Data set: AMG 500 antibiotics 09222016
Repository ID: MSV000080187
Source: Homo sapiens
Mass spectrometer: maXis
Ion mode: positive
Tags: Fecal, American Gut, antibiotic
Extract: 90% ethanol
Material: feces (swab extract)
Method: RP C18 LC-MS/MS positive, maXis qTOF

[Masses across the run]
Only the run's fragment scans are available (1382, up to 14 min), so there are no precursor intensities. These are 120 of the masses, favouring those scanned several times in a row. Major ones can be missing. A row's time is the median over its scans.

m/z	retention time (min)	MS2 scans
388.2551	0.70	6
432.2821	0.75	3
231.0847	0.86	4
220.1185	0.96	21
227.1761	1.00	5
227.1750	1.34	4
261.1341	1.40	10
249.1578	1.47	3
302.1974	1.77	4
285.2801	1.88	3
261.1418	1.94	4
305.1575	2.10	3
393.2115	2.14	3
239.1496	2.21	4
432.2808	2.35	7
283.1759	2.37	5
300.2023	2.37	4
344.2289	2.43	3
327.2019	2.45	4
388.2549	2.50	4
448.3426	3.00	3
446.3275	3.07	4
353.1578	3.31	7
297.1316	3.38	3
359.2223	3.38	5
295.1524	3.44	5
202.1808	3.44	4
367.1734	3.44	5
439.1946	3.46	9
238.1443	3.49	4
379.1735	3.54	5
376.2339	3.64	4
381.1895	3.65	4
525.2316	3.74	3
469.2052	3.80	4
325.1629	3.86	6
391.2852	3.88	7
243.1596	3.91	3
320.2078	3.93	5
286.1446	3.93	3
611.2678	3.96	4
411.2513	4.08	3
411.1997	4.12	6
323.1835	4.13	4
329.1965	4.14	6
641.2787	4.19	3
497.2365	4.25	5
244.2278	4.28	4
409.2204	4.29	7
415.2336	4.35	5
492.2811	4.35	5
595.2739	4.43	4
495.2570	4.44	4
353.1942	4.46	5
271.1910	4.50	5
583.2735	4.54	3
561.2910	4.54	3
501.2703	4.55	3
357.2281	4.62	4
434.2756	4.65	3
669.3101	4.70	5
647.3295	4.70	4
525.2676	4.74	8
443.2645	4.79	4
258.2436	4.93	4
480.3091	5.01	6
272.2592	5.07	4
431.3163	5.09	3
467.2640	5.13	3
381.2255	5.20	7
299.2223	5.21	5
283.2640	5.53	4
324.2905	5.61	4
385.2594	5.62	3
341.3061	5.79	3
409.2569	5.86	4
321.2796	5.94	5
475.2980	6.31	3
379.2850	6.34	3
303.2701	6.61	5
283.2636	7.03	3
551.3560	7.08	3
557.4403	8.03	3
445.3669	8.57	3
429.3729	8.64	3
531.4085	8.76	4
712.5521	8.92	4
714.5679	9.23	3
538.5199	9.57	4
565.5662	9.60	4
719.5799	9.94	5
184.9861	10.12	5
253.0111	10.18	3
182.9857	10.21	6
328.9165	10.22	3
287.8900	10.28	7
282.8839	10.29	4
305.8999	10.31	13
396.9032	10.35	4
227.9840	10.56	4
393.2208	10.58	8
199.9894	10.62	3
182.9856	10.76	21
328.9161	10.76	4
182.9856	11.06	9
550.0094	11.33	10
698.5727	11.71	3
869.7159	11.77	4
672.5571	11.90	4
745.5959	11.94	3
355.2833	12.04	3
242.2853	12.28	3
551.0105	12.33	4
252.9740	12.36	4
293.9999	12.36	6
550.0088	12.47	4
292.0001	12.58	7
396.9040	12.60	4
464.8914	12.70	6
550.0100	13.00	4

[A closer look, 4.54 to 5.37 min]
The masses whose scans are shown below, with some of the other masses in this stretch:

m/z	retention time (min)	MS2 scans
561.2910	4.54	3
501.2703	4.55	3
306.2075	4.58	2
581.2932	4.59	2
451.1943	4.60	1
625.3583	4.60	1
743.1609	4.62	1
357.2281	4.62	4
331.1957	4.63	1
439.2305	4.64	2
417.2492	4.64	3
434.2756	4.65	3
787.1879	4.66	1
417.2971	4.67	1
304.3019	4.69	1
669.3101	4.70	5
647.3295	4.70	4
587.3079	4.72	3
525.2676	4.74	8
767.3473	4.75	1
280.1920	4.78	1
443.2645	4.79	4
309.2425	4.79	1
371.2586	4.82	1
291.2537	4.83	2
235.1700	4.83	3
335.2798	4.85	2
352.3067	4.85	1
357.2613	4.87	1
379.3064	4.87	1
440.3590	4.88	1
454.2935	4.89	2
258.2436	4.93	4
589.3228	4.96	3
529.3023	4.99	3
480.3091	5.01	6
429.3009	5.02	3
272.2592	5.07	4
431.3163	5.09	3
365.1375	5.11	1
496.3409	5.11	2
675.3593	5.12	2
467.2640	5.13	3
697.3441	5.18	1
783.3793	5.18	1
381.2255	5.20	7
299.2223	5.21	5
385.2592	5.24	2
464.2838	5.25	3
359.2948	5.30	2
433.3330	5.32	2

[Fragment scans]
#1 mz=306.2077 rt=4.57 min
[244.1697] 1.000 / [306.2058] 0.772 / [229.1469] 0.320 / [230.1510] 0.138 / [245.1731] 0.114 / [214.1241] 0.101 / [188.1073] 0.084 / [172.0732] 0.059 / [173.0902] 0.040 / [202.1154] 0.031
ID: C18H28NO3+; most likely C18H27NO3 as [M+H]+. No structure assigned. This scan alone may not settle the call. Confidence 0.75.
Structure candidates for C18H27NO3 [M+H]+, most likely first:
- Droxypropine, CCC(=O)C1(c2ccccc2)CCN(CCOCCO)CC1 18%
- something else 82%
Fragment ions:
- 306.2058 C18H28NO3+ precursor
- 244.1697 C16H22NO+
- 229.1469 C15H19NO+•
- 188.1073 C12H14NO+

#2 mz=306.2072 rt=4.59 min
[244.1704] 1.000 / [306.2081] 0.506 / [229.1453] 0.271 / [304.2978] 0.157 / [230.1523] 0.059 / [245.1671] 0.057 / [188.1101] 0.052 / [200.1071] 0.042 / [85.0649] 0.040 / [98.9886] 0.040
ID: C18H28NO3+; most likely C18H27NO3 as [M+H]+. No structure assigned. Confidence 0.81.
Structure candidates for C18H27NO3 [M+H]+, most likely first:
- Droxypropine, CCC(=O)C1(c2ccccc2)CCN(CCOCCO)CC1 25%
- something else 75%
Fragment ions:
- 306.2081 C18H28NO3+ precursor
- 244.1704 C16H22NO+
- 229.1453 C15H19NO+•

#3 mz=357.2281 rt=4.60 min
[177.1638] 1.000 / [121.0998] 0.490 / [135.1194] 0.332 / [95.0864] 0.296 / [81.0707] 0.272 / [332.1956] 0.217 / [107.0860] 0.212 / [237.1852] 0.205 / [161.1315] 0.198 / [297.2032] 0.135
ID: Tentative composition C19H33O6+. Possibly formed in the source. Confidence 0.74.
Fragment ions:
- 237.1852 C15H25O2+
- 177.1638 C13H21+
- 161.1315 C12H17+
- 107.0860 C8H11+
- 95.0864 C7H11+
- 81.0707 C6H9+

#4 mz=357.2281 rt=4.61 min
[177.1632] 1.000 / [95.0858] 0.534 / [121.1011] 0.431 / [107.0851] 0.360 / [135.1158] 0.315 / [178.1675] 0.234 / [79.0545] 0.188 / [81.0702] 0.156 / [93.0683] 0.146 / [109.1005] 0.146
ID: Composition C19H33O6+; not identified further. Possibly formed in the source. Confidence 1.00.
Fragment ions:
- 177.1632 C13H21+
- 135.1158 C10H15+
- 121.1011 C9H13+
- 109.1005 C8H13+
- 107.0851 C8H11+
- 95.0858 C7H11+
- 81.0702 C6H9+
- 79.0545 C6H7+

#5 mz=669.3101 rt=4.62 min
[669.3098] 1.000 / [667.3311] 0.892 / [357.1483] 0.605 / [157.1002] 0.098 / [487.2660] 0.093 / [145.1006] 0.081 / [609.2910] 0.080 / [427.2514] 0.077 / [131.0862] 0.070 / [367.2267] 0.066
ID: Tentative composition C31H50NaO14+. This scan alone may not settle the call.

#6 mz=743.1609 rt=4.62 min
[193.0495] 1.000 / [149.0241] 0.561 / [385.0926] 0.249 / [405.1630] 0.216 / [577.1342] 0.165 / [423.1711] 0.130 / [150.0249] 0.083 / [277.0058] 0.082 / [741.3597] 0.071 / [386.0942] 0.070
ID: C38H31O16+; most likely C38H30O16 as [M+H]+. No structure assigned. Confidence 0.87.
Structure candidates for C38H30O16 [M+H]+, most likely first:
- O=C(O)c1ccc(C(=O)OCCOC(=O)c2ccc(C(=O)OCCOC(=O)c3ccc(C(=O)OCCOC(=O)c4ccc(C(=O)O)cc4)cc3)cc2)cc1 36%
- O=C(O)c1ccccc1C(=O)OCCOC(=O)c1ccccc1C(=O)OCCOC(=O)c1ccccc1C(=O)OCCOC(=O)c1ccccc1C(=O)O (in silico) 7%
- something else 57%
Fragment ions:
- 577.1342 C30H25O12+
- 405.1630 C32H21+
- 385.0926 C20H17O8+
- 193.0495 C10H9O4+
- 149.0241 C8H5O3+

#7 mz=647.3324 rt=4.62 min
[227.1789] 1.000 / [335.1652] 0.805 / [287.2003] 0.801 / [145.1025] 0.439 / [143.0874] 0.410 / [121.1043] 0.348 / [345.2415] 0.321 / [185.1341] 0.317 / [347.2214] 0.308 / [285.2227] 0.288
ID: No annotation.

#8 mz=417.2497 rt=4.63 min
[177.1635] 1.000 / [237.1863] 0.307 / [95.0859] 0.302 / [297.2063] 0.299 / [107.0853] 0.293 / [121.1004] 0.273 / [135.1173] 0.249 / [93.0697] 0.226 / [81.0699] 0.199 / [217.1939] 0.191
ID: C21H37O8+; most likely C21H36O8 as [M+H]+. No structure assigned. Confidence 0.97. Likely class: Carboxylic acids and derivatives.
Fragment ions:
- 297.2063 C17H29O4+
- 177.1635 C13H21+
- 135.1173 C10H15+
- 121.1004 C9H13+
- 107.0853 C8H11+
- 95.0859 C7H11+
- 93.0697 C7H9+
- 81.0699 C6H9+

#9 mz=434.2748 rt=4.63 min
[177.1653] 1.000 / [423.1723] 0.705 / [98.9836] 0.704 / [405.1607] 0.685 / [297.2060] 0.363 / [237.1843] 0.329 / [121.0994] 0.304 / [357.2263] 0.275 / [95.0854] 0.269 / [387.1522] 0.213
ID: Comes out with scan 8, and together they fit one molecule, C21H36O8, as [M+H]+ there and [M+NH4]+ here. That would make the ion C21H40NO8+.

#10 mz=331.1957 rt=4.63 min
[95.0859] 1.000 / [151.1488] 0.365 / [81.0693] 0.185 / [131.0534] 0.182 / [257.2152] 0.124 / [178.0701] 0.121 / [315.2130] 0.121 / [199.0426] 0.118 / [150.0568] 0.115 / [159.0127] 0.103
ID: By mass alone: 95.0859 C7H11+, 81.0693 C6H9+.

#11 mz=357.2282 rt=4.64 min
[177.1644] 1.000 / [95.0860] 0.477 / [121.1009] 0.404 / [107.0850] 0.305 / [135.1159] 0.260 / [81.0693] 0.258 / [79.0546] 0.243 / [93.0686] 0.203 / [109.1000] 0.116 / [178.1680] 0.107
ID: Composition C19H33O6+; not identified further. Possibly formed in the source. Confidence 1.00.
Fragment ions:
- 177.1644 C13H21+
- 135.1159 C10H15+
- 121.1009 C9H13+
- 107.0850 C8H11+
- 95.0860 C7H11+
- 81.0693 C6H9+
- 79.0546 C6H7+

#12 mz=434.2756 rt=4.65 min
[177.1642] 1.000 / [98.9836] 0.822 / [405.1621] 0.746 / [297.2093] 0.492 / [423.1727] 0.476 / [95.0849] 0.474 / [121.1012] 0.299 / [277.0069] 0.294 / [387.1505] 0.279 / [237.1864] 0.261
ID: Elutes with scan 8, and together they fit one molecule, C21H36O8, as [M+H]+ there and [M+NH4]+ here. That would make the ion C21H40NO8+.

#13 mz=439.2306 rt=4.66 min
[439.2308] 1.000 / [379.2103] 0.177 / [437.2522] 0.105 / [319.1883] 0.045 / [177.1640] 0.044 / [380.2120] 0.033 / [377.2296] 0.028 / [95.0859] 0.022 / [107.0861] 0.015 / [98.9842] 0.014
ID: Appears at about the same time as scan 8, and the two masses fit one molecule, C21H36O8, as [M+H]+ there and [M+Na]+ here. The ion is then C21H36NaO8+.
Fragment ions:
- 439.2308 C21H36NaO8+ precursor
- 377.2296 C20H34NaO5+
- 319.1883 C17H28NaO4+
- 177.1640 C13H21+
- 107.0861 C8H11+
- 95.0859 C7H11+

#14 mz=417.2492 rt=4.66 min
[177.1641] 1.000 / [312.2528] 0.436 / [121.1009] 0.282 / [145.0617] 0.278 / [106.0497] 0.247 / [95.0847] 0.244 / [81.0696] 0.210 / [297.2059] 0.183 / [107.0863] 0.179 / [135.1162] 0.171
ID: C21H37O8+; most likely C21H36O8 as [M+H]+. No structure assigned. Confidence 0.94.
Fragment ions:
- 297.2059 C17H29O4+
- 177.1641 C13H21+
- 135.1162 C10H15+
- 121.1009 C9H13+
- 107.0863 C8H11+
- 95.0847 C7H11+
- 81.0696 C6H9+

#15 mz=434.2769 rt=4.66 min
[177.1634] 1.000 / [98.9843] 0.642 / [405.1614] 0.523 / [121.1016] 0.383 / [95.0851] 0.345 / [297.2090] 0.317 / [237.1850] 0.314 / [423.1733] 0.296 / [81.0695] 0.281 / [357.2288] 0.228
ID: Comes out with scan 8, and the two masses fit one molecule, C21H36O8, as [M+H]+ there and [M+NH4]+ here. So this ion is probably C21H40NO8+.
Fragment ions:
- 297.2090 C20H27NO+•
- 237.1850 C15H25O2+
- 177.1634 C13H21+
- 121.1016 C9H13+
- 95.0851 C7H11+
- 81.0695 C6H9+

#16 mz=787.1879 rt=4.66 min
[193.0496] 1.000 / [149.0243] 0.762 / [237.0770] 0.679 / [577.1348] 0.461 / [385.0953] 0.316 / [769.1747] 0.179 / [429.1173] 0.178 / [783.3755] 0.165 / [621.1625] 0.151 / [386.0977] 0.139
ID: C40H35O17+; most likely C40H34O17 as [M+H]+. No structure assigned.

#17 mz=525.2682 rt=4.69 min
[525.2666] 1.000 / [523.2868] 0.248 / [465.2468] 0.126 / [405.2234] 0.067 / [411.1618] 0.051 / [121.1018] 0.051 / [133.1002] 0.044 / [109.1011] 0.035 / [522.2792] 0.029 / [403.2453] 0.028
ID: Losses from the precursor: C2H4O2 to 465.2468. By mass alone: 109.1011 C8H13+.

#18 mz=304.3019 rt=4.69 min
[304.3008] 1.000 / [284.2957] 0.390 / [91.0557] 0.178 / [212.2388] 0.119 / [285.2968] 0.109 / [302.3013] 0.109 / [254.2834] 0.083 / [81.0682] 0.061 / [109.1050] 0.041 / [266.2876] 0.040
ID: Losses from the precursor: HF to 284.2957.

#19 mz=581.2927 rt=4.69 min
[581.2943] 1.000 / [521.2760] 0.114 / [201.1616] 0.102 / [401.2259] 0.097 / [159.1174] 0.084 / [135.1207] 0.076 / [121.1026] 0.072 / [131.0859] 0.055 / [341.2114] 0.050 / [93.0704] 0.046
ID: By mass alone: 131.0859 C10H11+, 93.0704 C7H9+.

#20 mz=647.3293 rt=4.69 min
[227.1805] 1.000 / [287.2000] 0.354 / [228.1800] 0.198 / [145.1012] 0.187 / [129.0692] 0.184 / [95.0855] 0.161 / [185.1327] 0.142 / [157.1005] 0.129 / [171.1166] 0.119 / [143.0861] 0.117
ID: Tentative composition C31H51O14+. Another ion of the same compound would help confirm this. Confidence 0.59.
Fragment ions:
- 287.2000 C19H27O2+
- 185.1327 C14H17+
- 171.1166 C13H15+
- 157.1005 C12H13+
- 145.1012 C11H13+
- 143.0861 C11H11+
- 129.0692 C10H9+
- 95.0855 C7H11+

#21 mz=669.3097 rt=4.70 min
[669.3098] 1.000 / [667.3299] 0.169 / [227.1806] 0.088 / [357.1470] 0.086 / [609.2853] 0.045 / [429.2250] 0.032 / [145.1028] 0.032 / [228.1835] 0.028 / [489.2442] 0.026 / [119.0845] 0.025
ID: Tentative composition C31H50NaO14+. This scan alone may not settle the call.

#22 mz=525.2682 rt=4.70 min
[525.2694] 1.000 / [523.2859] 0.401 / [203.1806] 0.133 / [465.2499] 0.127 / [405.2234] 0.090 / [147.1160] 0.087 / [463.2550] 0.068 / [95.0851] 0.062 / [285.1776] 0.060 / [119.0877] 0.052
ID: By mass alone: 95.0851 C7H11+.

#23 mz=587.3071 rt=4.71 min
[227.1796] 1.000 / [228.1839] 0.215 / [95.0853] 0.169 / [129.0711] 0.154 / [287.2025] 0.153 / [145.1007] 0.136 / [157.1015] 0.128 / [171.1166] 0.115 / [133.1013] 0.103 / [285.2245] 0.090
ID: Tentative composition C29H47O12+. Confidence 0.59.
Fragment ions:
- 227.1796 C17H23+
- 171.1166 C13H15+
- 157.1015 C12H13+
- 145.1007 C11H13+
- 133.1013 C10H13+
- 95.0853 C7H11+

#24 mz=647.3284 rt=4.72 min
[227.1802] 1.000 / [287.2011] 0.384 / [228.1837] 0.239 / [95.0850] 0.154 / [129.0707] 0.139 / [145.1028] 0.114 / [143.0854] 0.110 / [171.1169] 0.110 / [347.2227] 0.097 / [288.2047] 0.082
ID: Tentative composition C31H51O14+. Another ion of the same compound would help confirm this. Confidence 0.64.
Fragment ions:
- 347.2227 C21H31O4+
- 287.2011 C19H27O2+
- 227.1802 C17H23+
- 171.1169 C13H15+
- 143.0854 C11H11+
- 129.0707 C10H9+
- 95.0850 C7H11+

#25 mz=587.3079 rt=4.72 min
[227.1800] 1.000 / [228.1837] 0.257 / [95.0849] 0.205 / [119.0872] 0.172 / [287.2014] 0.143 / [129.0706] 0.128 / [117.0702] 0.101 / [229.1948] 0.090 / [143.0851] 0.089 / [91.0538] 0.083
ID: Tentative composition C29H47O12+. Confidence 0.59.
Fragment ions:
- 287.2014 C19H27O2+
- 229.1948 C17H25+
- 227.1800 C17H23+
- 143.0851 C11H11+
- 129.0706 C10H9+
- 117.0702 C9H9+
- 95.0849 C7H11+
- 91.0538 C7H7+

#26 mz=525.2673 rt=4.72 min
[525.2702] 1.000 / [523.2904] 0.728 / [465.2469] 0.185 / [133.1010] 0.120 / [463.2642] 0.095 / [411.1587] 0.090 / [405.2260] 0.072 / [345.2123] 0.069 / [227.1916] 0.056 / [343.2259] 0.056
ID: Losses from the precursor: C2H4O2 to 465.2469. By mass alone: 133.1010 C10H13+.

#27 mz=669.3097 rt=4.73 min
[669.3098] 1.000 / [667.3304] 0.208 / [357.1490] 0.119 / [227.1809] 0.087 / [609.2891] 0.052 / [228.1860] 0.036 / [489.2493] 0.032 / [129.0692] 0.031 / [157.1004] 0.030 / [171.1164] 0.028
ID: Tentative composition C31H50NaO14+. This scan alone may not settle the call.

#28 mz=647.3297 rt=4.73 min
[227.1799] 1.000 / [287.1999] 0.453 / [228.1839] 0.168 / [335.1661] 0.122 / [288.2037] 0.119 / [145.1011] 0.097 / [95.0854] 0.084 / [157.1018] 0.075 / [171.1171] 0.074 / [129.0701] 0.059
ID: By mass alone: 171.1171 C13H15+, 145.1011 C11H13+, 129.0701 C10H9+, 95.0854 C7H11+.

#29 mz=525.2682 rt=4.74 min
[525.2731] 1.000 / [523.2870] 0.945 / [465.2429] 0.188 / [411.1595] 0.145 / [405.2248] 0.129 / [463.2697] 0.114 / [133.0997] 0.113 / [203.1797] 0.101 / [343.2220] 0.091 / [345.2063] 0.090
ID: Unassigned.

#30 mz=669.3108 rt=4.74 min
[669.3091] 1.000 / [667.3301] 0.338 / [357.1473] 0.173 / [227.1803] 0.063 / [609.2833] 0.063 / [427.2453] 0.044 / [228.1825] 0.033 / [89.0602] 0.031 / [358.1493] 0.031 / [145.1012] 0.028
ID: Tentative composition C31H50NaO14+. This scan alone may not settle the call.

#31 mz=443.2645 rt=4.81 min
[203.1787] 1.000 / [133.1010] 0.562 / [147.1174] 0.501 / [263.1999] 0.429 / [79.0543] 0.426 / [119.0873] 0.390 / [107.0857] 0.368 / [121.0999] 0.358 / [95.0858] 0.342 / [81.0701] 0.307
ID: C23H39O8+; most likely C23H38O8 as [M+H]+. No structure assigned. Confidence 0.91.
Fragment ions:
- 263.1999 C17H27O2+
- 203.1787 C15H23+
- 147.1174 C11H15+
- 133.1010 C10H13+
- 107.0857 C8H11+
- 95.0858 C7H11+
- 81.0701 C6H9+
- 79.0543 C6H7+

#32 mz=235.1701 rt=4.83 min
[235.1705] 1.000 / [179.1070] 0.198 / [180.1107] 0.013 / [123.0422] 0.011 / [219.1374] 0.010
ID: Best structure, with high confidence: 3,5-Ditert-butyl-4-hydroxybenzaldehyde, CC(C)(C)c1cc(C=O)cc(C(C)(C)C)c1O (C15H22O2, [M+H]+). Confidence 0.91.
Structure candidates for C15H22O2 [M+H]+, most likely first:
- 3,5-Ditert-butyl-4-hydroxybenzaldehyde, CC(C)(C)c1cc(C=O)cc(C(C)(C)C)c1O 91%
- 3,5-Di-tert-butylsalicylaldehyde, CC(C)(C)c1cc(C=O)c(O)c(C(C)(C)C)c1 5%
- something else 4%
Fragment ions:
- 235.1705 C15H23O2+ precursor
- 219.1374 C14H19O2+
- 179.1070 C11H15O2+

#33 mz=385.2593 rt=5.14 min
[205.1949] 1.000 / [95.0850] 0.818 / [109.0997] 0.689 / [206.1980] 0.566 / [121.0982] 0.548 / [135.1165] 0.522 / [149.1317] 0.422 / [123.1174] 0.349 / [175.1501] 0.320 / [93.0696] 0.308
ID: C21H37O6+; most likely C21H36O6 as [M+H]+. No structure assigned.

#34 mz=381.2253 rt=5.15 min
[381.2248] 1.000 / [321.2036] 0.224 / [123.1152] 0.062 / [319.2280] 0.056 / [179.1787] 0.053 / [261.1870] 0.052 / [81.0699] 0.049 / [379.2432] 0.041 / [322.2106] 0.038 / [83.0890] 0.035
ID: Tentative composition C19H34NaO6+. Confidence 0.89.
Fragment ions:
- 381.2248 C19H34NaO6+ precursor
- 321.2036 C17H30NaO4+
- 179.1787 C13H23+
- 81.0699 C6H9+

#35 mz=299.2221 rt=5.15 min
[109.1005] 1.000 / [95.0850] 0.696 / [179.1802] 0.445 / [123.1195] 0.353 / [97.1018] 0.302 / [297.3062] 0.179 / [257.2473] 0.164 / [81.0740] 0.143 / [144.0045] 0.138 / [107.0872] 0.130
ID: C17H31O4+; most likely C17H30O4 as [M+H]+. No structure assigned. This scan alone may not settle the call. Confidence 0.75.
Fragment ions:
- 179.1802 C13H23+
- 109.1005 C8H13+
- 97.1018 C7H13+
- 95.0850 C7H11+

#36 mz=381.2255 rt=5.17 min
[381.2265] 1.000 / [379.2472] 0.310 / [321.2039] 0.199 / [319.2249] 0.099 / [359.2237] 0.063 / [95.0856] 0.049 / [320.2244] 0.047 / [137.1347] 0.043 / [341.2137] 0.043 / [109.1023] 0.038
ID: Tentative composition C19H34NaO6+.

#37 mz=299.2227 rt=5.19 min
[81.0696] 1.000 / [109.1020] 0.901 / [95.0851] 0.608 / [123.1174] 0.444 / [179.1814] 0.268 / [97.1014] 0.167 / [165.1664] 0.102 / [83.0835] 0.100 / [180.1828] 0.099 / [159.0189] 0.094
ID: C17H31O4+; most likely C17H30O4 as [M+H]+. No structure assigned. This scan alone may not settle the call. Confidence 0.74.
Fragment ions:
- 123.1174 C9H15+
- 109.1020 C8H13+
- 97.1014 C7H13+
- 95.0851 C7H11+
- 81.0696 C6H9+

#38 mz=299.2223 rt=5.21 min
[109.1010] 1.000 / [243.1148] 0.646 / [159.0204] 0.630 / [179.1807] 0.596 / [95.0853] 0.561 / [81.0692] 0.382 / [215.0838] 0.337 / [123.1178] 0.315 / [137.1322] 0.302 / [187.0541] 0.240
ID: Composition C17H31O4+; not identified further. This scan alone may not settle the call.

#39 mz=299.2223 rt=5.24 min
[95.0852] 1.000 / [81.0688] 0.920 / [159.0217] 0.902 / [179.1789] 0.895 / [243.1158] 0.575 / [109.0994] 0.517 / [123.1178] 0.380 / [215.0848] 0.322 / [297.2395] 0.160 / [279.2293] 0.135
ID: Tentative composition C17H31O4+.

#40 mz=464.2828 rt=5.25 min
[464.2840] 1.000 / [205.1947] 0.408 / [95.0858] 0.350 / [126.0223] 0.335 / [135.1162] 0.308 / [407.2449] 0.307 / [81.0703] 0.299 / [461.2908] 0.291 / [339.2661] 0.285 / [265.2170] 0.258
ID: Composition C26H42NO4S+; not identified further. Confidence 0.97. Likely class: Steroids and steroid derivatives.
Fragment ions:
- 464.2840 C26H42NO4S+ precursor
- 265.2170 C17H29O2+
- 205.1947 C15H25+
- 135.1162 C10H15+
- 126.0223 C2H8NO3S+
- 95.0858 C7H11+
- 81.0703 C6H9+

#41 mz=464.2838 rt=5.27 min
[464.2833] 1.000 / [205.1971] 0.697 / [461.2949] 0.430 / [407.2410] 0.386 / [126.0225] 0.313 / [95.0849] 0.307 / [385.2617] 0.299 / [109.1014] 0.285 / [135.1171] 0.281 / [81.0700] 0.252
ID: Composition C26H42NO4S+; not identified further. This scan alone may not settle the call.

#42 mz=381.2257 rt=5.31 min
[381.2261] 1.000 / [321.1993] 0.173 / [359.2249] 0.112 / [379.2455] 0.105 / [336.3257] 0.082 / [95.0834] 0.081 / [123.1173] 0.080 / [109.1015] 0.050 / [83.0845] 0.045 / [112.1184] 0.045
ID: Composition C19H34NaO6+; not identified further. This scan alone may not settle the call.

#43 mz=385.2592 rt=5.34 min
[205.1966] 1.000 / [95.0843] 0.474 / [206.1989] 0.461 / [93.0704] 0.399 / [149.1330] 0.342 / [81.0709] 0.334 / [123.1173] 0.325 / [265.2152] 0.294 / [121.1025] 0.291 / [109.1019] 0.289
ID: Tentative composition C21H37O6+. This scan alone may not settle the call.

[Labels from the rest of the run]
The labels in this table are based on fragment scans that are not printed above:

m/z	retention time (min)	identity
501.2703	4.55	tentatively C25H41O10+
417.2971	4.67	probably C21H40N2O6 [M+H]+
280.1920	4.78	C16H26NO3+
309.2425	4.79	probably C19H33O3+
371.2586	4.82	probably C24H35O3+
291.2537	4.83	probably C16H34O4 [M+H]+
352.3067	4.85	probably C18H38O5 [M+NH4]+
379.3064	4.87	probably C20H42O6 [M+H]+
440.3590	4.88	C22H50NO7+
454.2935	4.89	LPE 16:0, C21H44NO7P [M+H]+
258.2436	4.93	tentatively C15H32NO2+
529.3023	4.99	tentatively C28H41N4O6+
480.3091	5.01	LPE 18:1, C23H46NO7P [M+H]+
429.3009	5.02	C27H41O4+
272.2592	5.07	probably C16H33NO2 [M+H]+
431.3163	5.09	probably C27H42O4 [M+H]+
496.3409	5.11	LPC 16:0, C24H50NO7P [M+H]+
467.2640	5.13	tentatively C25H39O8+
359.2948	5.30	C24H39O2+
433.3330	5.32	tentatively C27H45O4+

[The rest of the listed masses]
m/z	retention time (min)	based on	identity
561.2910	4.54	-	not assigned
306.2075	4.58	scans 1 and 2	probably C18H27NO3 [M+H]+
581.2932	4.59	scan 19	not assigned
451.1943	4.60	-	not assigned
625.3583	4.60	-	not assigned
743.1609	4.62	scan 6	probably C38H30O16 [M+H]+
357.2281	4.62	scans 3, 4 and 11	tentatively C19H33O6+
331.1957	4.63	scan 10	not assigned
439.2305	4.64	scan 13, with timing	probably [M+Na]+ of the molecule that gives 417.2492 (C21H36O8)
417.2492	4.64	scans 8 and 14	probably C21H36O8 [M+H]+
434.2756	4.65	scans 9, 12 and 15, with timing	probably [M+NH4]+ of the molecule that gives 417.2492 (C21H36O8)
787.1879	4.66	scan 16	probably C40H34O17 [M+H]+
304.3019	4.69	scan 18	not assigned
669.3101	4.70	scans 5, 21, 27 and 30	tentatively C31H50NaO14+
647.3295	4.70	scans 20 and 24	tentatively C31H51O14+
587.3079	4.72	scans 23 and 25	tentatively C29H47O12+
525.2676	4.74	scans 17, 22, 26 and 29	not assigned
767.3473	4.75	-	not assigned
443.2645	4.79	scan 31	probably C23H38O8 [M+H]+
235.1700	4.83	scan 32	3,5-Ditert-butyl-4-hydroxybenzaldehyde, C15H22O2 [M+H]+, usually a lab contaminant
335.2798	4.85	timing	probably [M+H]+ of the molecule that gives 352.3067 (C18H38O5)
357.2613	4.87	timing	probably [M+Na]+ of the molecule that gives 352.3067 (C18H38O5)
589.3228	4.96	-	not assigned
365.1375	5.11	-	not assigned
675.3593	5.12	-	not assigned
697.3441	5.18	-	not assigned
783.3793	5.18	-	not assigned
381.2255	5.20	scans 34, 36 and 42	tentatively C19H34NaO6+
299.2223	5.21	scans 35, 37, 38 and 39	probably C17H30O4 [M+H]+
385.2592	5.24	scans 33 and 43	probably C21H36O6 [M+H]+
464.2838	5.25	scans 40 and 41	C26H42NO4S+

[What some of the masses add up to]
- At 4.64 min, 3 masses probably come from one molecule, C21H36O8: 417.2492 [M+H]+, 439.2305 [M+Na]+ and 434.2756 [M+NH4]+.
- At 4.85 min, 3 masses probably come from one molecule, C18H38O5: 352.3067 [M+NH4]+, 335.2798 [M+H]+ and 357.2613 [M+Na]+.